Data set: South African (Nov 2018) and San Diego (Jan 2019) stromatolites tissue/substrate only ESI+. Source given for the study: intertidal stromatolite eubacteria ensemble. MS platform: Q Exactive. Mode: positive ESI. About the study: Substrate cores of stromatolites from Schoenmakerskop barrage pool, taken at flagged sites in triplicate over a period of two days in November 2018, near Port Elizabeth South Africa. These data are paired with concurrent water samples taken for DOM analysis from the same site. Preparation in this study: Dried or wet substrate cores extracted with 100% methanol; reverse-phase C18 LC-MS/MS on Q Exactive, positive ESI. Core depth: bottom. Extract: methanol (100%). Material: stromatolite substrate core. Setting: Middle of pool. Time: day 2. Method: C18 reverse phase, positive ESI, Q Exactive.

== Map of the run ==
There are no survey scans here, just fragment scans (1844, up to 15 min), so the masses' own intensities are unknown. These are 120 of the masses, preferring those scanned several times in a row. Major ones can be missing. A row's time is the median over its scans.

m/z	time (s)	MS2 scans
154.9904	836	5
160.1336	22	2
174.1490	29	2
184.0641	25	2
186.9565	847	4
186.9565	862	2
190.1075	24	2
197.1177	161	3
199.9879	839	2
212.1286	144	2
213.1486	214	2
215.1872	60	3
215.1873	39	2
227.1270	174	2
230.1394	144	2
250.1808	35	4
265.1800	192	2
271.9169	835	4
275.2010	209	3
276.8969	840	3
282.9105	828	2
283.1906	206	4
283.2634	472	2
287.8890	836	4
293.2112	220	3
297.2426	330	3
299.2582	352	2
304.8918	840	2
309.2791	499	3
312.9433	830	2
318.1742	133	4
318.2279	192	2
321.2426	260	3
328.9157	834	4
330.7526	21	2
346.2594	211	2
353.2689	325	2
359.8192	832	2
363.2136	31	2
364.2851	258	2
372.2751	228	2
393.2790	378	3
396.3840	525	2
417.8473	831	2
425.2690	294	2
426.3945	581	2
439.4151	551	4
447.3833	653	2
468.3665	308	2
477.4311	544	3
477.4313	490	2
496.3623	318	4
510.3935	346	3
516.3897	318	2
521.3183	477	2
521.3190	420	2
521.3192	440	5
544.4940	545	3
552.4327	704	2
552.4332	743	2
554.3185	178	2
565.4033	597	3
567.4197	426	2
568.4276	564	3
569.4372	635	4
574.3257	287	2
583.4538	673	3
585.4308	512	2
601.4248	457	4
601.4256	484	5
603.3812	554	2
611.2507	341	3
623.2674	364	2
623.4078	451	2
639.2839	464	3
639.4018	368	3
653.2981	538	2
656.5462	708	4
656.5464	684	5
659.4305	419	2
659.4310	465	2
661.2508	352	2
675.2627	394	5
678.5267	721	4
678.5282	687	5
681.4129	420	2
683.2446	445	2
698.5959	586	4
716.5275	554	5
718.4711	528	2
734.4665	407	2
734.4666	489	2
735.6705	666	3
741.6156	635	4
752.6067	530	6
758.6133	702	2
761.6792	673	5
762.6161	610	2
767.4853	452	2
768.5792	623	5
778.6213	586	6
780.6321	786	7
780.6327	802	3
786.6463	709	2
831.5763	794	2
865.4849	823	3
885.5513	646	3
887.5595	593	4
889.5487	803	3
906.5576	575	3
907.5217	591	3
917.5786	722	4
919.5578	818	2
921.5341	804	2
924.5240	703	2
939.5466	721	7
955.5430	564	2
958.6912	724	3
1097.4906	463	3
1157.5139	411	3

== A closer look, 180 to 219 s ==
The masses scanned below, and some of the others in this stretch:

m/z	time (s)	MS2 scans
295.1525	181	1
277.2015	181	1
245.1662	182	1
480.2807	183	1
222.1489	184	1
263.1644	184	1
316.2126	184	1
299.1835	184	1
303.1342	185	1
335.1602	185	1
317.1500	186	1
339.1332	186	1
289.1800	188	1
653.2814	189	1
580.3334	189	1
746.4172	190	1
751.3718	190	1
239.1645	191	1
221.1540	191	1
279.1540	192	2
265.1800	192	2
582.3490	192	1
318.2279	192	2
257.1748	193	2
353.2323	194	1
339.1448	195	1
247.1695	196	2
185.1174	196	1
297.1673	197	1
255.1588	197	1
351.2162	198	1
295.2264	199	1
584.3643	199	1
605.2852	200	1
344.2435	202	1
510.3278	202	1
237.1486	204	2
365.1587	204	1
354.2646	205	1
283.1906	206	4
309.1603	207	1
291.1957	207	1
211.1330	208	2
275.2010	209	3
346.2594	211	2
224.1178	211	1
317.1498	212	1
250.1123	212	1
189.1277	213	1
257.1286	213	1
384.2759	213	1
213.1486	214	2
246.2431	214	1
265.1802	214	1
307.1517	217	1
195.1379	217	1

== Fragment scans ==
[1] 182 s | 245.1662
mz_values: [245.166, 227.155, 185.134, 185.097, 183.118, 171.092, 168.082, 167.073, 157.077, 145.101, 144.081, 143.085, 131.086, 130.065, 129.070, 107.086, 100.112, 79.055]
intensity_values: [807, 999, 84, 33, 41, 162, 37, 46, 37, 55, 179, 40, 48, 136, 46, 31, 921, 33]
Likely formula C15H20N2O ([M+H]+, ion C15H21N2O+). Confidence 0.97.
Chance of each structure for C15H20N2O [M+H]+: 1-(1H-indol-3-yl)-2-(3-methylbutylamino)ethanone, CC(C)CCNCC(=O)c1c[nH]c2ccccc12: 50% | 1-(1H-indol-3-yl)-2-(pentylamino)ethanone, CCCCCNCC(=O)c1c[nH]c2ccccc12: 19% | other: 31%

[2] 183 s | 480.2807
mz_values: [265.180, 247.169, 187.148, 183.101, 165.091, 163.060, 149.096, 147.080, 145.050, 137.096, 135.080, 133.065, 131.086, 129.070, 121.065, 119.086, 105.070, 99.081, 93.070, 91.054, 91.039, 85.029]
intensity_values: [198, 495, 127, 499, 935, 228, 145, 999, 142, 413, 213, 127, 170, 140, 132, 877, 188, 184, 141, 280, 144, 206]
Fragments: 165.091 C10H13O2+, 147.080 C10H11O+, 119.086 C9H11+. Ion formula probably C22H42NO10+. Confidence 0.80.

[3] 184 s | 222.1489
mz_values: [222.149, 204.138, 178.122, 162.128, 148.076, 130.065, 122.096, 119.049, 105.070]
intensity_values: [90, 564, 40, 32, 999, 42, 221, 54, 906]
Composition C13H20NO2+; not identified further. Confidence 1.00. Likely class: Fatty Acyls.

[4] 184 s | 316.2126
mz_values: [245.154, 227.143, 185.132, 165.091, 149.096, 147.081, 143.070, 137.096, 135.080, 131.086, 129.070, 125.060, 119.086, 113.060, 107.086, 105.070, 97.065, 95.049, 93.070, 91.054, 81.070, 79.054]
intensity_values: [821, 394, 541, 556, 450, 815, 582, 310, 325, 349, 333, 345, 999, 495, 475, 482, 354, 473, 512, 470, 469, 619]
Fragment formulas: 245.154 C16H21O2+, 165.091 C10H13O2+, 147.081 C10H11O+, 143.070 C7H11O3+, 119.086 C9H11+, 79.054 C6H7+. Likely formula C16H26O5 ([M+NH4]+, ion C16H30NO5+). Confidence 0.92.

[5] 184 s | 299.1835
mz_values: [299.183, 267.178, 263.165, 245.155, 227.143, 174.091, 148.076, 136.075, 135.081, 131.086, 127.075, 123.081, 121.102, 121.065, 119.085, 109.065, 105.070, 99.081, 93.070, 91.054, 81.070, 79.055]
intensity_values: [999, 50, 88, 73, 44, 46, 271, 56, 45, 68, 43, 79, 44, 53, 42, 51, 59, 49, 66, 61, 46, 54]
Likely formula C14H28O5 ([M+Na]+, ion C14H28NaO5+). This ion alone may not settle the call. Confidence 0.92.

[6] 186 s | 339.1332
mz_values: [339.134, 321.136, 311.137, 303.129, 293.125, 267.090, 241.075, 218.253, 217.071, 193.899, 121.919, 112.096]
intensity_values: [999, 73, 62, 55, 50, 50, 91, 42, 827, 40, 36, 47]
Likely formula C17H20N2O4 ([M+Na]+, ion C17H20N2NaO4+). This ion alone may not settle the call. Confidence 0.77.

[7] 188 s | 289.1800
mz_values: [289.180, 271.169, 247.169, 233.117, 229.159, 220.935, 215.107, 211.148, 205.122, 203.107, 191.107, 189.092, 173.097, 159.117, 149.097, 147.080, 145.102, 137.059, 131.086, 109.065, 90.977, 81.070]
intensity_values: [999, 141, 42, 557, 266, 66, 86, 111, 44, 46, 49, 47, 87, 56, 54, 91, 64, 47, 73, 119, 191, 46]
Composition C18H25O3+; not identified further. Confidence 0.99.

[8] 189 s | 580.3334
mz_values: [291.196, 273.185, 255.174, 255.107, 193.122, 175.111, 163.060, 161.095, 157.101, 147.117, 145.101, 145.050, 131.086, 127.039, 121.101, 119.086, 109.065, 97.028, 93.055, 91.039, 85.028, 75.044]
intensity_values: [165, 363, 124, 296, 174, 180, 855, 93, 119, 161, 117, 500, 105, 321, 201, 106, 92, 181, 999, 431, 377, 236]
Likely formula C27H46O12 ([M+NH4]+, ion C27H50NO12+). Confidence 0.99.

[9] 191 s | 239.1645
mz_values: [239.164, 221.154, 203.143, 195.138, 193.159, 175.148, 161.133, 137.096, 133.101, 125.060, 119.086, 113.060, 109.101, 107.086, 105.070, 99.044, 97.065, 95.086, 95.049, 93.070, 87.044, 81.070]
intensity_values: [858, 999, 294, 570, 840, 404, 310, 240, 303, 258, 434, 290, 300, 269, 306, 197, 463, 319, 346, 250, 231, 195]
Assigned ions: 221.154 C14H21O2+, 193.159 C13H21O+. Composition C14H23O3+; not identified further. Confidence 1.00.

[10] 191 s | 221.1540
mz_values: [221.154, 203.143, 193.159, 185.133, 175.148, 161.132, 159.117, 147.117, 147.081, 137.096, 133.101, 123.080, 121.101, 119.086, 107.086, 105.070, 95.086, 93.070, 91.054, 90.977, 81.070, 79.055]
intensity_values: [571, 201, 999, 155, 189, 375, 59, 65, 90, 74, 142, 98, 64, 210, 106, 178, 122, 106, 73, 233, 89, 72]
Composition C14H21O2+; not identified further. Confidence 1.00.

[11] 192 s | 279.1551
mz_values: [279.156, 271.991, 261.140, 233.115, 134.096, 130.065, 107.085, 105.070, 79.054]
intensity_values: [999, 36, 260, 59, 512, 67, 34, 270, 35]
Small ions: 107.085 C8H11+, 79.054 C6H7+.

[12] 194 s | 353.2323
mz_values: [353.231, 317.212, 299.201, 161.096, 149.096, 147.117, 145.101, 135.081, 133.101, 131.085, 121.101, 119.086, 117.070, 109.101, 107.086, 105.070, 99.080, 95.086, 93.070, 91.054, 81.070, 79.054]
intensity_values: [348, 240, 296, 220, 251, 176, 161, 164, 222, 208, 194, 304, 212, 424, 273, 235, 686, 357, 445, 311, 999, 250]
Composition C20H33O5+; not identified further. Confidence 1.00.

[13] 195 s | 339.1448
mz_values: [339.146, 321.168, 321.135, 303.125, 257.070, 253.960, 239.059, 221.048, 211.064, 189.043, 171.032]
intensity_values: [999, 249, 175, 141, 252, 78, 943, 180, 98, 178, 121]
Losses from the precursor: H2O to 321.135, 2 H2O to 303.125.

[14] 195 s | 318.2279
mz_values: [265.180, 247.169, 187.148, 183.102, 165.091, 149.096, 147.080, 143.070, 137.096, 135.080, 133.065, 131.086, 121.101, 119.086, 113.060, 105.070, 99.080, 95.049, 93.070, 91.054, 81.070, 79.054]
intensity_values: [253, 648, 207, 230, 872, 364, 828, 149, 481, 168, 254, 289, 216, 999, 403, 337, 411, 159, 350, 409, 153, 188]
Assigned ions: 247.169 C16H23O2+, 165.091 C10H13O2+, 147.080 C10H11O+, 119.086 C9H11+. Likely formula C16H28O5 ([M+NH4]+, ion C16H32NO5+). Confidence 0.99.

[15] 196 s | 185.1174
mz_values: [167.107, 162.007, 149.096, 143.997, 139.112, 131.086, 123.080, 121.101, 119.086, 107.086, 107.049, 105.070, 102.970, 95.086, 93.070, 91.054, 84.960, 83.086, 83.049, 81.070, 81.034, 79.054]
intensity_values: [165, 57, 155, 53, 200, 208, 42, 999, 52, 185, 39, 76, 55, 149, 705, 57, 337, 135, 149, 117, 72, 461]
Fragment formulas: 121.101 C9H13+, 93.070 C7H9+, 79.054 C6H7+. Likely formula C10H16O3 ([M+H]+, ion C10H17O3+). Confidence 0.75.

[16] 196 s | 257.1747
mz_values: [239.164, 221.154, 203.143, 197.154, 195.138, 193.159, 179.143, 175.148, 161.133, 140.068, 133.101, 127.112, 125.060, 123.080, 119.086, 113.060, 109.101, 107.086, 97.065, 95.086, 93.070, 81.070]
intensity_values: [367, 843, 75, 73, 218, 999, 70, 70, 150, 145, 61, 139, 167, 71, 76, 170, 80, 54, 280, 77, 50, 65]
Peaks explained: 221.154 C14H21O2+, 193.159 C13H21O+. Composition C14H25O4+; not identified further. Confidence 1.00.

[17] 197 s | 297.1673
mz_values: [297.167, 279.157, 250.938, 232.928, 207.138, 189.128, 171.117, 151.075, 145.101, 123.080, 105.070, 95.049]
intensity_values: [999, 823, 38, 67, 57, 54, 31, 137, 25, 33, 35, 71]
Likely formula C14H26O5 ([M+Na]+, ion C14H26NaO5+). Confidence 0.91.
Chance of each structure for C14H26O5 [M+Na]+: 7-hydroxytetradecanedioic acid, O=C(O)CCCCCCC(O)CCCCCC(=O)O: 25% | 5-hydroxytetradecanedioic acid, O=C(O)CCCCCCCCC(O)CCCC(=O)O: 11% | other: 64%

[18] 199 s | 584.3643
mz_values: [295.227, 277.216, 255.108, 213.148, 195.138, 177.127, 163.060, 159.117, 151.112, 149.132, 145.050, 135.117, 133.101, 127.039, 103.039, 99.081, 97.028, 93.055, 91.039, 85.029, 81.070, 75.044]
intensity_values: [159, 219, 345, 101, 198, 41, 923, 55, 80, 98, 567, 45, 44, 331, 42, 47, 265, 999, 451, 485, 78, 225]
Likely formula C27H50O12 ([M+NH4]+, ion C27H54NO12+). Confidence 0.98.

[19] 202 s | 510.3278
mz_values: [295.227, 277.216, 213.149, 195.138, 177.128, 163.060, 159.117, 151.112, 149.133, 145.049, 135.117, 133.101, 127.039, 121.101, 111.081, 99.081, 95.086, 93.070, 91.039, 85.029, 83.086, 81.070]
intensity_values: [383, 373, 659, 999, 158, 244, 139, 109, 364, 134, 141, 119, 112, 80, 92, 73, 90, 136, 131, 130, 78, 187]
Fragments: 277.216 C18H29O2+, 213.149 C12H21O3+, 195.138 C12H19O2+, 149.133 C11H17+. Likely formula C24H44O10 ([M+NH4]+, ion C24H48NO10+). Confidence 0.97. Likely class: Fatty Acyls.

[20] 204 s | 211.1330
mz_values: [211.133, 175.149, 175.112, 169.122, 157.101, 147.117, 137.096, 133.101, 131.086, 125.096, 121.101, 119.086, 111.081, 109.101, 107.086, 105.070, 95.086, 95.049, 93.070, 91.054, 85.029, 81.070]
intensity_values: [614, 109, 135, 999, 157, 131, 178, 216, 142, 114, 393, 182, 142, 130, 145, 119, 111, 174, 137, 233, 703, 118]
Likely formula C12H18O3 ([M+H]+, ion C12H19O3+). Confidence 0.92.

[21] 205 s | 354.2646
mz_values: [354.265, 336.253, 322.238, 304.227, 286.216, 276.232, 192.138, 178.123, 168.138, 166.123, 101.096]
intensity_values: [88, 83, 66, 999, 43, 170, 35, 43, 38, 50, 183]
Fragment formulas: 336.253 C20H34NO3+, 322.238 C19H32NO3+, 304.227 C19H30NO2+, 276.232 C18H30NO+, 166.123 C10H16NO+, 101.096 C6H13O+. Likely formula C20H35NO4 ([M+H]+, ion C20H36NO4+). Confidence 0.90.

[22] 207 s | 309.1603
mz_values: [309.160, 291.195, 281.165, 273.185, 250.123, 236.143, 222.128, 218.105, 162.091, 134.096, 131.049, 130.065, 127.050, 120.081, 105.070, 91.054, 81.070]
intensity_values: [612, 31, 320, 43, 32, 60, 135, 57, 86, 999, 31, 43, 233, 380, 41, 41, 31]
Assigned product ions: 134.096 C9H12N+, 120.081 C8H10N+. Likely formula C19H20N2O2 ([M+H]+, ion C19H21N2O2+). Confidence 0.96. Likely class: Carboxylic acids and derivatives.
Chance of each structure for C19H20N2O2 [M+H]+: 3,6-dibenzyl-1-methylpiperazine-2,5-dione, CN1C(=O)C(Cc2ccccc2)NC(=O)C1Cc1ccccc1 (in silico): 16% | CN1C(=O)C2CC3C=CC=CC3N2C(=O)C1Cc1ccccc1 (in silico): 3% | other: 81%

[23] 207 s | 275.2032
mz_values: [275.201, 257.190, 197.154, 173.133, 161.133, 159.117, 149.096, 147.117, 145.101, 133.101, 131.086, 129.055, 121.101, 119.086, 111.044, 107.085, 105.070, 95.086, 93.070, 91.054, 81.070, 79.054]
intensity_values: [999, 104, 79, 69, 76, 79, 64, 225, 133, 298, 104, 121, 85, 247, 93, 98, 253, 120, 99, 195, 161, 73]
Ranked ion formulas (unconfirmed): C15H31O2S+ 0.10.

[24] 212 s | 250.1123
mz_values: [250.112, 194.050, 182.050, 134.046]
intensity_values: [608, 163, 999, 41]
Tentatively N-(3-methylbut-2-enyl)-2-methylsulfanyl-7H-purin-6-amine, CSc1nc(NCC=C(C)C)c2[nH]cnc2n1 (C11H15N5S, [M+H]+). Confidence 0.61.
Chance of each structure for C11H15N5S [M+H]+: N-(3-methylbut-2-enyl)-2-methylsulfanyl-7H-purin-6-amine, CSc1nc(NCC=C(C)C)c2[nH]cnc2n1: 61% | other: 39%

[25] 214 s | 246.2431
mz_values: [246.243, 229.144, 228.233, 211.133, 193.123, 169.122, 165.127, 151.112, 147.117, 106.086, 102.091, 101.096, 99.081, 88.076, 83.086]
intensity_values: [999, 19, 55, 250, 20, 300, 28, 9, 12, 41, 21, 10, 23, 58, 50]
Ion formula probably C14H32NO2+.

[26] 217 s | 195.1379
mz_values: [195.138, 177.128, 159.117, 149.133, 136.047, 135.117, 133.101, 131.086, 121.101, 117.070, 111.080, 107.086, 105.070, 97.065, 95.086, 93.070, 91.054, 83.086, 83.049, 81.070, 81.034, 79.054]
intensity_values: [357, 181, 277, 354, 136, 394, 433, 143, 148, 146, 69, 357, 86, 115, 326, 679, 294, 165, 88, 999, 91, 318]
Composition C12H19O2+; not identified further. Confidence 1.00.

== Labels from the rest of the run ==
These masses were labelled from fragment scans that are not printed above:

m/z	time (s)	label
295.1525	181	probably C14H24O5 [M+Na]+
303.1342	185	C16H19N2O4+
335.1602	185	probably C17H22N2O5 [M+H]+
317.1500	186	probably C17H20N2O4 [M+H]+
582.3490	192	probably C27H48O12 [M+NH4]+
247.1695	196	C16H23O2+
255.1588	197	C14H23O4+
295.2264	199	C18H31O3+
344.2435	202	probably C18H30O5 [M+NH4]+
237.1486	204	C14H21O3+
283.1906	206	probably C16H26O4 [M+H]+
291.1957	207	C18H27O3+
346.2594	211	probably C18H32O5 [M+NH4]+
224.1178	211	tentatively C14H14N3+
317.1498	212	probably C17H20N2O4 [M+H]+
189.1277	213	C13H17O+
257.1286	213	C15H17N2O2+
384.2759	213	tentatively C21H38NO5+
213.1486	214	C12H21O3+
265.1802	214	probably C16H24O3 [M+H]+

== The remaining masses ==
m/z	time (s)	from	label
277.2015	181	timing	probably [M+H]+ of the molecule that gives 299.1835 (C14H28O5)
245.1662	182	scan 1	probably C15H20N2O [M+H]+
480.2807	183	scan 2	tentatively C22H42NO10+
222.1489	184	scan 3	C13H20NO2+
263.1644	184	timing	probably [M+H-2H2O]+ of the molecule that gives 316.2126 (C16H26O5)
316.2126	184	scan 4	probably C16H26O5 [M+NH4]+
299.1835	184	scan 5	probably C14H28O5 [M+Na]+
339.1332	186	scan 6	probably C17H20N2O4 [M+Na]+
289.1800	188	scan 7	C18H25O3+
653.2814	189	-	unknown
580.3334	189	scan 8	probably C27H46O12 [M+NH4]+
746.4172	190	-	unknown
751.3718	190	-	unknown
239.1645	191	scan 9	C14H23O3+
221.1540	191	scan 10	C14H21O2+
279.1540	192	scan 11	unknown
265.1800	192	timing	probably [M+H-2H2O]+ of the molecule that gives 318.2279 (C16H28O5)
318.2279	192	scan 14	probably C16H28O5 [M+NH4]+
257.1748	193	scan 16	C14H25O4+
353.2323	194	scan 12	C20H33O5+
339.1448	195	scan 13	unknown
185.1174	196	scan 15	probably C10H16O3 [M+H]+
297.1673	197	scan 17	probably C14H26O5 [M+Na]+
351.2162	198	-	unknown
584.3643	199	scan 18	probably C27H50O12 [M+NH4]+
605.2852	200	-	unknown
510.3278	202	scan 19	probably C24H44O10 [M+NH4]+
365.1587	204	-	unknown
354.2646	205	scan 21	probably C20H35NO4 [M+H]+
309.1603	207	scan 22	probably C19H20N2O2 [M+H]+
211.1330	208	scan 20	probably C12H18O3 [M+H]+
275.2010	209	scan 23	unknown
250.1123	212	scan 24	tentatively N-(3-methylbut-2-enyl)-2-methylsulfanyl-7H-purin-6-amine, C11H15N5S [M+H]+
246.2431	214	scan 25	tentatively C14H32NO2+
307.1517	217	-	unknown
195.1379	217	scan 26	C12H19O2+

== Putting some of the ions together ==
- At 184 s, 2 masses probably come from one molecule, C16H26O5: 316.2126 [M+NH4]+ and 263.1644 [M+H-2H2O]+.
- At 184 s, 2 masses probably come from one molecule, C14H28O5: 299.1835 [M+Na]+ and 277.2015 [M+H]+.
- At 192 s, 2 masses probably come from one molecule, C16H28O5: 318.2279 [M+NH4]+ and 265.1800 [M+H-2H2O]+.